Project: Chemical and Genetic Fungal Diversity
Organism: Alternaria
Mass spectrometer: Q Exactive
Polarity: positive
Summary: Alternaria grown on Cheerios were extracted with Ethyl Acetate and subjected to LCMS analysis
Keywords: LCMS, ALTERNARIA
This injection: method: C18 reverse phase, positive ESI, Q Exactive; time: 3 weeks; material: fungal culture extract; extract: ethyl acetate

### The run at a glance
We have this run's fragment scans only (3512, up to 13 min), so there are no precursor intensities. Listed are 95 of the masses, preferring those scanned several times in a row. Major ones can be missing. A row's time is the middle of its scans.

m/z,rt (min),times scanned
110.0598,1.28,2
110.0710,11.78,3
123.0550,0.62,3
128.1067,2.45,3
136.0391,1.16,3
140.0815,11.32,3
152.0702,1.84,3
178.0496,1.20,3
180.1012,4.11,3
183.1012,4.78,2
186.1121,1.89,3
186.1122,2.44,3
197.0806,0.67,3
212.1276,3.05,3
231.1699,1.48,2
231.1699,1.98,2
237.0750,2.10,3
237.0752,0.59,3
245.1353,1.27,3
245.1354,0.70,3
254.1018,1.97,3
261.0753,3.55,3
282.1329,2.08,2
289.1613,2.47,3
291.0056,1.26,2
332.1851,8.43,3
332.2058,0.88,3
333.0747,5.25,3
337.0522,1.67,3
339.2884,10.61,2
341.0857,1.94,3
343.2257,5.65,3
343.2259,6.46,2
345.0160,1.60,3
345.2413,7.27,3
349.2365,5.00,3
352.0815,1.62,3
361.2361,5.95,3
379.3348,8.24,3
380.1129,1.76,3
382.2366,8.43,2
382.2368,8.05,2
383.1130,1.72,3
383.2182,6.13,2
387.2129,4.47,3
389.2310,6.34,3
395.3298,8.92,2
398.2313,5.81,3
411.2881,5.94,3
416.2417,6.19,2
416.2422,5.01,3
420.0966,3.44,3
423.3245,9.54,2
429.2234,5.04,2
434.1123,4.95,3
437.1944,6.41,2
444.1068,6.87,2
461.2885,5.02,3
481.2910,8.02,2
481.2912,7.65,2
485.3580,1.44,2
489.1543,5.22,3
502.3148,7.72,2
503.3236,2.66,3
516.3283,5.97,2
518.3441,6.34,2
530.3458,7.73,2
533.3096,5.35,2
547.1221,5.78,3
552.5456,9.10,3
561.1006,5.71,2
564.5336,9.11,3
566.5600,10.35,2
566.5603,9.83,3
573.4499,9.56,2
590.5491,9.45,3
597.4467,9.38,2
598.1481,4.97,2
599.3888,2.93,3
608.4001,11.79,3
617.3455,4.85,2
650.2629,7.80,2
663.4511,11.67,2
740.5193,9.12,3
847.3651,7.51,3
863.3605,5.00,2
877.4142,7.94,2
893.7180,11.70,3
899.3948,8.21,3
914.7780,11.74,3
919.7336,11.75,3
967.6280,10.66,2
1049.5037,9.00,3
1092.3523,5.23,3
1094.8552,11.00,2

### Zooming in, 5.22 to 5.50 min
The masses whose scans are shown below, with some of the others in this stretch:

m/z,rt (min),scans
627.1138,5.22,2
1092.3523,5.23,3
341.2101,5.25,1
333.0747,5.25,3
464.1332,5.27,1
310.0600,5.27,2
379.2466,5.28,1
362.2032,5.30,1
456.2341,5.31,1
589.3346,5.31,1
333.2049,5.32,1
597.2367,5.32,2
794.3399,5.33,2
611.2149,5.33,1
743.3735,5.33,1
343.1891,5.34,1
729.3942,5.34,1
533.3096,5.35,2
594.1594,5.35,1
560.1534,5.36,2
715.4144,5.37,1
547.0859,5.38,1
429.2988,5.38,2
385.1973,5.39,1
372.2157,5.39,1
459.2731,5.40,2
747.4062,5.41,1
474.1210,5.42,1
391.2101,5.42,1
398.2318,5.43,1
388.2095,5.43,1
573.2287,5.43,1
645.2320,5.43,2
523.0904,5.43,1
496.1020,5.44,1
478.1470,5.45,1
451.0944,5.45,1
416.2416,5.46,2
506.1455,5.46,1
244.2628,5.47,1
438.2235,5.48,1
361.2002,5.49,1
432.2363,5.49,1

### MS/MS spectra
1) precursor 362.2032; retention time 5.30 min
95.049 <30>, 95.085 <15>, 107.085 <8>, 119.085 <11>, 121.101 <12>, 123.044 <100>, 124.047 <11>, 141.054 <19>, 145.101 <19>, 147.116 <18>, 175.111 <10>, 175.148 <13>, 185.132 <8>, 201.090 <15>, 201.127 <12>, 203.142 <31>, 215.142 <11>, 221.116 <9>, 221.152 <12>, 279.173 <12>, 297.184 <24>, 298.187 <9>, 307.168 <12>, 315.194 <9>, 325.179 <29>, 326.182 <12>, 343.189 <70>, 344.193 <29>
The ion is C21H29O5+. What was isolated is the M+1 isotope of that ion.

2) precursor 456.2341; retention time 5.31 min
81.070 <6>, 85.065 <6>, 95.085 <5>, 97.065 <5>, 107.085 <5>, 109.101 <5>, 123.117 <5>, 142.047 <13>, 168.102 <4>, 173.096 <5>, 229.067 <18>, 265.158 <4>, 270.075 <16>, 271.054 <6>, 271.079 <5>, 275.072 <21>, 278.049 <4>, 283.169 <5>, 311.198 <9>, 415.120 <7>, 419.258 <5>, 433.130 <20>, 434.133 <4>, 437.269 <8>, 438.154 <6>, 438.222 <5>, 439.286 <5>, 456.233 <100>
The ion is C24H35NNaO6+. A better scan would help confirm this.

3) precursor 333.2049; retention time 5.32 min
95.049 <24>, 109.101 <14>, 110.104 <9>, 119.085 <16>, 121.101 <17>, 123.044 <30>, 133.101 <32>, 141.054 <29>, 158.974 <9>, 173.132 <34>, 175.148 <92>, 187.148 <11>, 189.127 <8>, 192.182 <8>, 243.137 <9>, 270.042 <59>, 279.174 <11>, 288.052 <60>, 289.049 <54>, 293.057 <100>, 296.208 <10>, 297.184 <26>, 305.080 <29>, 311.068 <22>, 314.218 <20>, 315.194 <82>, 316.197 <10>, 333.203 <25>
Likely formula C20H28O4 ([M+H]+, ion C20H29O4+).
Peaks: 95.049: C6H7O+; 109.101: C8H13+; 119.085: C9H11+; 121.101: C9H13+; 123.044: C7H7O2+; 133.101: C10H13+; 141.054: C7H9O3+; 173.132: C13H17+; 175.148: C13H19+; 187.148: C14H19+; 189.127: C13H17O+; 243.137: C16H19O2+; 279.174: C20H23O+; 297.184: C20H25O2+; 315.194: C20H27O3+; 333.203: precursor

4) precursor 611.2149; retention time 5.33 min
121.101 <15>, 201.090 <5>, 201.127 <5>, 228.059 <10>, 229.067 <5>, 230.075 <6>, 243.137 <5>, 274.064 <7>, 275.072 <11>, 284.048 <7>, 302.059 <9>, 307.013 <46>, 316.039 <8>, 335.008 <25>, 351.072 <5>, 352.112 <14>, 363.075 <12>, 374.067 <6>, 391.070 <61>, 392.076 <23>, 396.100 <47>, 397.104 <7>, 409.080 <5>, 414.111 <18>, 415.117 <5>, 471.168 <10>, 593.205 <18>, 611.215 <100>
Ranked ion formulas (unconfirmed): C30H35N4O8S+ 0.16. Mass differences fit H2O to 593.205. Small ions: 121.101 C9H13+.

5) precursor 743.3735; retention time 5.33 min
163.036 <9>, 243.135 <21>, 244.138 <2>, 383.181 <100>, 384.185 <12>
Tentative composition C42H56NaO10+. Class: Naphthopyrans.
Peaks: 163.036: C7H8NaO3+; 243.135: C14H20NaO2+; 383.181: C21H28NaO5+

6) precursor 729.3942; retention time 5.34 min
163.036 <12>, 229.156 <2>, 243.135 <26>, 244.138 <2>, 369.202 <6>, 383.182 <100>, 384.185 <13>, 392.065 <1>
Tentative composition C42H58NaO9+. Another ion of the same compound would help confirm this.
Peaks: 163.036: C7H8NaO3+; 243.135: C14H20NaO2+; 369.202: C21H30NaO4+; 383.182: C21H28NaO5+

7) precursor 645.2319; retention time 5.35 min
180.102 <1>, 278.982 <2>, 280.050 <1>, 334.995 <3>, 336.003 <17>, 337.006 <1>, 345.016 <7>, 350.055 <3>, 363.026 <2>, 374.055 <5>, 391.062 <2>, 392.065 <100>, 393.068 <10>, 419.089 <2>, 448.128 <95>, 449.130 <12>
Tentative composition C33H39O13+. What was isolated is the M+2 isotope of that ion.

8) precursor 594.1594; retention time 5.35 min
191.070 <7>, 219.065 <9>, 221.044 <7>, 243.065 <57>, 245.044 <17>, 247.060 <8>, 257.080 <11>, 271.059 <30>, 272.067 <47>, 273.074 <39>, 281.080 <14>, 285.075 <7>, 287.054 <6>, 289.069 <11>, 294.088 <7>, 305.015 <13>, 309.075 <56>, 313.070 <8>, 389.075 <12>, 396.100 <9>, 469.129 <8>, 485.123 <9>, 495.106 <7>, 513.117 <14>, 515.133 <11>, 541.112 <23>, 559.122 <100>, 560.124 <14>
Likely formula C30H24O12 ([M+NH4]+, ion C30H28NO12+).
Peaks: 191.070: C11H11O3+; 219.065: C12H11O4+; 221.044: C11H9O5+; 243.065: C14H11O4+; 245.044: C13H9O5+; 247.060: C13H11O5+; 257.080: C15H13O4+; 271.059: C15H11O5+; 272.067: C15H12O5+•; 273.074: C15H13O5+; 281.080: C17H13O4+; 285.075: C16H13O5+; 287.054: C15H11O6+; 289.069: C15H13O6+; 305.015: C13H7NO8+•; 309.075: C18H13O5+; 313.070: C17H13O6+; 469.129: C28H21O7+; 485.123: C28H21O8+; 495.106: C29H19O8+; 513.117: C29H21O9+; 515.133: C29H23O9+; 541.112: C30H21O10+; 559.122: C30H23O11+

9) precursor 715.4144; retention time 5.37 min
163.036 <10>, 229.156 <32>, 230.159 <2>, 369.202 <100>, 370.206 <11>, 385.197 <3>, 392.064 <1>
Tentative composition C42H60NaO8+.
Peaks: 163.036: C7H8NaO3+; 229.156: C14H22NaO+; 369.202: C21H30NaO4+

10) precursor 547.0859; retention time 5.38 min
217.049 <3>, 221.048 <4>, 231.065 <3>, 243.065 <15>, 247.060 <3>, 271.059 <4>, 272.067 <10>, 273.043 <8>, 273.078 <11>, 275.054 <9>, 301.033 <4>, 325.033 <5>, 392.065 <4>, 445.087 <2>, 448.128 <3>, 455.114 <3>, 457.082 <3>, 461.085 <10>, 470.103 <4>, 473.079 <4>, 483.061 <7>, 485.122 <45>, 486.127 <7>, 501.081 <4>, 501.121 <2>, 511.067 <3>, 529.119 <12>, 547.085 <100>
Likely formula C28H18O12 ([M+H]+, ion C28H19O12+).

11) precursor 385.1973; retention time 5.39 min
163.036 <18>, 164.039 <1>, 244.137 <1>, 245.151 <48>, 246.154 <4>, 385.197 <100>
Likely formula C21H30O5 ([M+Na]+, ion C21H30NaO5+).
Peaks: 163.036: C7H8NaO3+; 245.151: C14H22NaO2+; 385.197: precursor
Chance of each structure for C21H30O5 [M+Na]+: 0.06 Talarolutin A, CC1CC(=O)C2=C(O1)OC1(C)CCC3C(C)(C)C(O)CC(=O)C3(C)C1C2; 0.04 CC1CC(=O)C2=C(O1)OC1(C)CCC3(O)C(C)(C)CCC(=O)C3(C)C1C2; 0.90 none of these

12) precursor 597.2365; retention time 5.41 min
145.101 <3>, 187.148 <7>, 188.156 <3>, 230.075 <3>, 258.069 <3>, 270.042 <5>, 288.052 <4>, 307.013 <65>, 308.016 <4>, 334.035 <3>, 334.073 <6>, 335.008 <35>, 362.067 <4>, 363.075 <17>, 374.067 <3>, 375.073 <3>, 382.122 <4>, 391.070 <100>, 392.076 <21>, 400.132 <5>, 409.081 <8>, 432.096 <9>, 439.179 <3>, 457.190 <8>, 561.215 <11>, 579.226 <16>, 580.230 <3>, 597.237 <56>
Ranked ion formulas (unconfirmed): C30H37N4O7S+ 0.24. Mass differences fit H2O to 579.226, 2 H2O to 561.215.

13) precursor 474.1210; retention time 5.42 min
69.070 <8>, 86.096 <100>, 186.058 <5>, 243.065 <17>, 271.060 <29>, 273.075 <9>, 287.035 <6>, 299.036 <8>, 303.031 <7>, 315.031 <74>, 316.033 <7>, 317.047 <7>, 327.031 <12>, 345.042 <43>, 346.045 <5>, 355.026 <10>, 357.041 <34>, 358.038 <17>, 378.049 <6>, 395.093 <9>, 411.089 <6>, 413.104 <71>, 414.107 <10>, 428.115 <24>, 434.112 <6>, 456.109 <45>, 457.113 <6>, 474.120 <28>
Ranked ion formulas (unconfirmed): C17H25NNaO13+ 0.76; C23H24NO8S+ 0.20. Top candidate: [M+Na]+ of C17H25NO13. Assuming C17H25NNaO13+: assigned product ions: 456.109 C17H23NNaO12+, 428.115 C16H23NNaO11+, 413.104 C16H22NaO11+, 411.089 C16H20NaO11+, 395.093 C16H20NaO10+, 358.038 C11H13NNaO11+, 357.041 C12H14NaO11+, 355.026 C12H12NaO11+, 345.042 C11H14NaO11+, 327.031 C11H12NaO10+, 317.047 C10H14NaO10+, 315.031 C10H12NaO10+, 303.031 C9H12NaO10+, 299.036 C10H12NaO9+, 273.075 C15H13O5+, 271.060 C15H11O5+, 243.065 C14H11O4+, 86.096 C5H12N+, 69.070 C5H9+. Mass differences fit CH2O2 to 428.115.

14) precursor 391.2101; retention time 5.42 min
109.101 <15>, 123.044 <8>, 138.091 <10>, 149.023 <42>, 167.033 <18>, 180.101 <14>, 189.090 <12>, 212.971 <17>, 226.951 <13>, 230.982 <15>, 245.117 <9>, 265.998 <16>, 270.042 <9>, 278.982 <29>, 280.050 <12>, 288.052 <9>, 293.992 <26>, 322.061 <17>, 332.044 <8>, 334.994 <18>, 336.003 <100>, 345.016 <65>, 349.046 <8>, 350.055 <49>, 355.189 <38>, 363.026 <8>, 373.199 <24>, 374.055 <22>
Reads as metal adduct ion.

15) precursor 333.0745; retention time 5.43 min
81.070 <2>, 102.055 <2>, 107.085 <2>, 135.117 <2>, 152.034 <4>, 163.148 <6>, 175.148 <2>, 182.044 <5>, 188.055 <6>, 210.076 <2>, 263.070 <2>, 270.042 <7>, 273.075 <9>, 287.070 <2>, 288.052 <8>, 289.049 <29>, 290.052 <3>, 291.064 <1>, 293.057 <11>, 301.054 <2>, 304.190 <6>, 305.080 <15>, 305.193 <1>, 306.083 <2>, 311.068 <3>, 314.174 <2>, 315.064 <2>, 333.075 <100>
Likely formula C20H12O5 ([M+H]+, ion C20H13O5+).

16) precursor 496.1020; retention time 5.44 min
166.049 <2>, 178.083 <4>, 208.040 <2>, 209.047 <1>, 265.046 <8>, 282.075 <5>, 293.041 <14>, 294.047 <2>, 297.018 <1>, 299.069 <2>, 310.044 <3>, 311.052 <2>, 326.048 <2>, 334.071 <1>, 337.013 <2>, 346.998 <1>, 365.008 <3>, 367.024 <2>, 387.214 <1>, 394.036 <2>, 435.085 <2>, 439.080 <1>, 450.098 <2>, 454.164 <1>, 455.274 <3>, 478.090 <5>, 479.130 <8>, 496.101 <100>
Mass differences fit CH2O2 to 450.098.

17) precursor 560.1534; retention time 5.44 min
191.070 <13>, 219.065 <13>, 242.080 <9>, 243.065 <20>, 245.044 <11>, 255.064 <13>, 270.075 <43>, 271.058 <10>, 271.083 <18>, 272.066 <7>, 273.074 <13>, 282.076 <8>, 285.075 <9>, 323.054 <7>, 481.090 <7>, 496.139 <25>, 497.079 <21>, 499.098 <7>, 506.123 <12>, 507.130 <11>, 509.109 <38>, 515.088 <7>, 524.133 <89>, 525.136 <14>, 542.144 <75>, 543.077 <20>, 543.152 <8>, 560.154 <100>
[M+H]+ of C30H25NO10; a weak lead is COc1cc(O)c2c(c1)C1=CC3=Nc4cc(C)c(-c5cc(OC)cc(O)c5C(=O)O)cc4OC3(O)CC1(C)OC2=O or something close to it.
Peaks: 191.070: C11H11O3+; 219.065: C12H11O4+; 242.080: C14H12NO3+; 243.065: C14H11O4+; 245.044: C13H9O5+; 255.064: C15H11O4+; 270.075: C15H12NO4+; 271.083: C15H13NO4+•; 282.076: C16H12NO4+; 285.075: C16H13O5+; 323.054: C18H11O6+; 481.090: C28H17O8+; 496.139: C29H22NO7+; 506.123: C30H20NO7+; 507.130: C30H21NO7+•; 509.109: C29H19NO8+•; 524.133: C30H22NO8+; 542.144: C30H24NO9+; 560.154: precursor
Chance of each structure for C30H25NO10 [M+H]+: 0.41 COc1cc(O)c2c(c1)C1=CC3=Nc4cc(C)c(-c5cc(OC)cc(O)c5C(=O)O)cc4OC3(O)CC1(C)OC2=O; 0.59 none of these

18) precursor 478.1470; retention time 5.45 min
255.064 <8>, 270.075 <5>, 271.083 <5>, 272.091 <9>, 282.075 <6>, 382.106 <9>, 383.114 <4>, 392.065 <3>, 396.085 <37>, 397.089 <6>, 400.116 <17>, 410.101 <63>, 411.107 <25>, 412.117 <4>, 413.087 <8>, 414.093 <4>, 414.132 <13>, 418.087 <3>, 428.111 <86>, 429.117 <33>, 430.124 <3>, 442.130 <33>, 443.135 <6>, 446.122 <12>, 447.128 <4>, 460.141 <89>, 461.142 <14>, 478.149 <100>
Likely formula C26H23NO8 ([M+H]+, ion C26H24NO8+).
Peaks: 255.064: C15H11O4+; 270.075: C15H12NO4+; 272.091: C15H14NO4+; 282.075: C16H12NO4+; 382.106: C24H16NO4+; 396.085: C24H14NO5+; 400.116: C24H18NO5+; 410.101: C25H16NO5+; 412.117: C25H18NO5+; 414.132: C25H20NO5+; 428.111: C25H18NO6+; 446.122: C25H20NO7+; 478.149: precursor

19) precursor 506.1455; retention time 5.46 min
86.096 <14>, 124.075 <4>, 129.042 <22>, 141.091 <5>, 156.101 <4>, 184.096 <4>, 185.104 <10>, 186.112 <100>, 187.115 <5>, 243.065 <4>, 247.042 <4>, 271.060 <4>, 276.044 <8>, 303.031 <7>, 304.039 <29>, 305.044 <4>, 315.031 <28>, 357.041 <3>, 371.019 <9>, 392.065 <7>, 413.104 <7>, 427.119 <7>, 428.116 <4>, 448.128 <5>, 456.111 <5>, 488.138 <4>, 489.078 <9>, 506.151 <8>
Small ions: 141.091 C8H13O2+, 86.096 C5H12N+.

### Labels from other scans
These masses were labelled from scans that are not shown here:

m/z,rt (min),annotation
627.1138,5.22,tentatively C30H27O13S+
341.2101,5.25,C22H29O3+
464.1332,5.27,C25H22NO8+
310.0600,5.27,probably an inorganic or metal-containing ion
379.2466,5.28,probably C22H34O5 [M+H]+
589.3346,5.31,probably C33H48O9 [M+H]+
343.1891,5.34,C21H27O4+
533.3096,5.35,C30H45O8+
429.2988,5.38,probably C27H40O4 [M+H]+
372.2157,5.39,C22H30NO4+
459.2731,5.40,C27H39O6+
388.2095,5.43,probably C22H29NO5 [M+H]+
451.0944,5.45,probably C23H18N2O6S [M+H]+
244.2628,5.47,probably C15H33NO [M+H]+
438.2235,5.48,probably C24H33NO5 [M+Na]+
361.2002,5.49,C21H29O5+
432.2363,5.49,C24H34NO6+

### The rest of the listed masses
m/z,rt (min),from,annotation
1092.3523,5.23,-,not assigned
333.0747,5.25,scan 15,probably C20H12O5 [M+H]+
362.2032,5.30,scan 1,perhaps an isotope peak of C21H29O5+
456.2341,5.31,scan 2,probably C24H35NNaO6+
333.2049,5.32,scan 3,probably C20H28O4 [M+H]+
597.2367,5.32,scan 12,not assigned
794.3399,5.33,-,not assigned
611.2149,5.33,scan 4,not assigned
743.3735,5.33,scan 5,tentatively C42H56NaO10+
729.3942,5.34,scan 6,tentatively C42H58NaO9+
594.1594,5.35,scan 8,probably C30H24O12 [M+NH4]+
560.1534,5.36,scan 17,"tentatively COc1cc(O)c2c(c1)C1=CC3=Nc4cc(C)c(-c5cc(OC)cc(O)c5C(=O)O)cc4OC3(O)CC1(C)OC2=O or an isomer, C30H25NO10 [M+H]+"
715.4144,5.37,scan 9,tentatively C42H60NaO8+
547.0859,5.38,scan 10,probably C28H18O12 [M+H]+
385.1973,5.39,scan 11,probably C21H30O5 [M+Na]+
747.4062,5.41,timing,probably [2M+Na]+ of the molecule that gives 385.1973 (C21H30O5)
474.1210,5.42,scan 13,not assigned
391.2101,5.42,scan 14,probably a metal adduct ion
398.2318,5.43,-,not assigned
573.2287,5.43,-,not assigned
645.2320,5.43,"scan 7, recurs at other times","perhaps an isotope peak of C33H39O13+ (perhaps background, or a peak's tail)"
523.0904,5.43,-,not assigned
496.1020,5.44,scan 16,not assigned
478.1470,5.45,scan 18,probably C26H23NO8 [M+H]+
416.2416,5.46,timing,probably [M+H]+ of the molecule that gives 438.2235 (C24H33NO5)
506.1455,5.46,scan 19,not assigned

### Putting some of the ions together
- At 5.39 min, 2 masses probably come from one molecule, C21H30O5: 385.1973 [M+Na]+ and 747.4062 [2M+Na]+.
- At 5.48 min, 2 masses probably come from one molecule, C24H33NO5: 438.2235 [M+Na]+ and 416.2416 [M+H]+.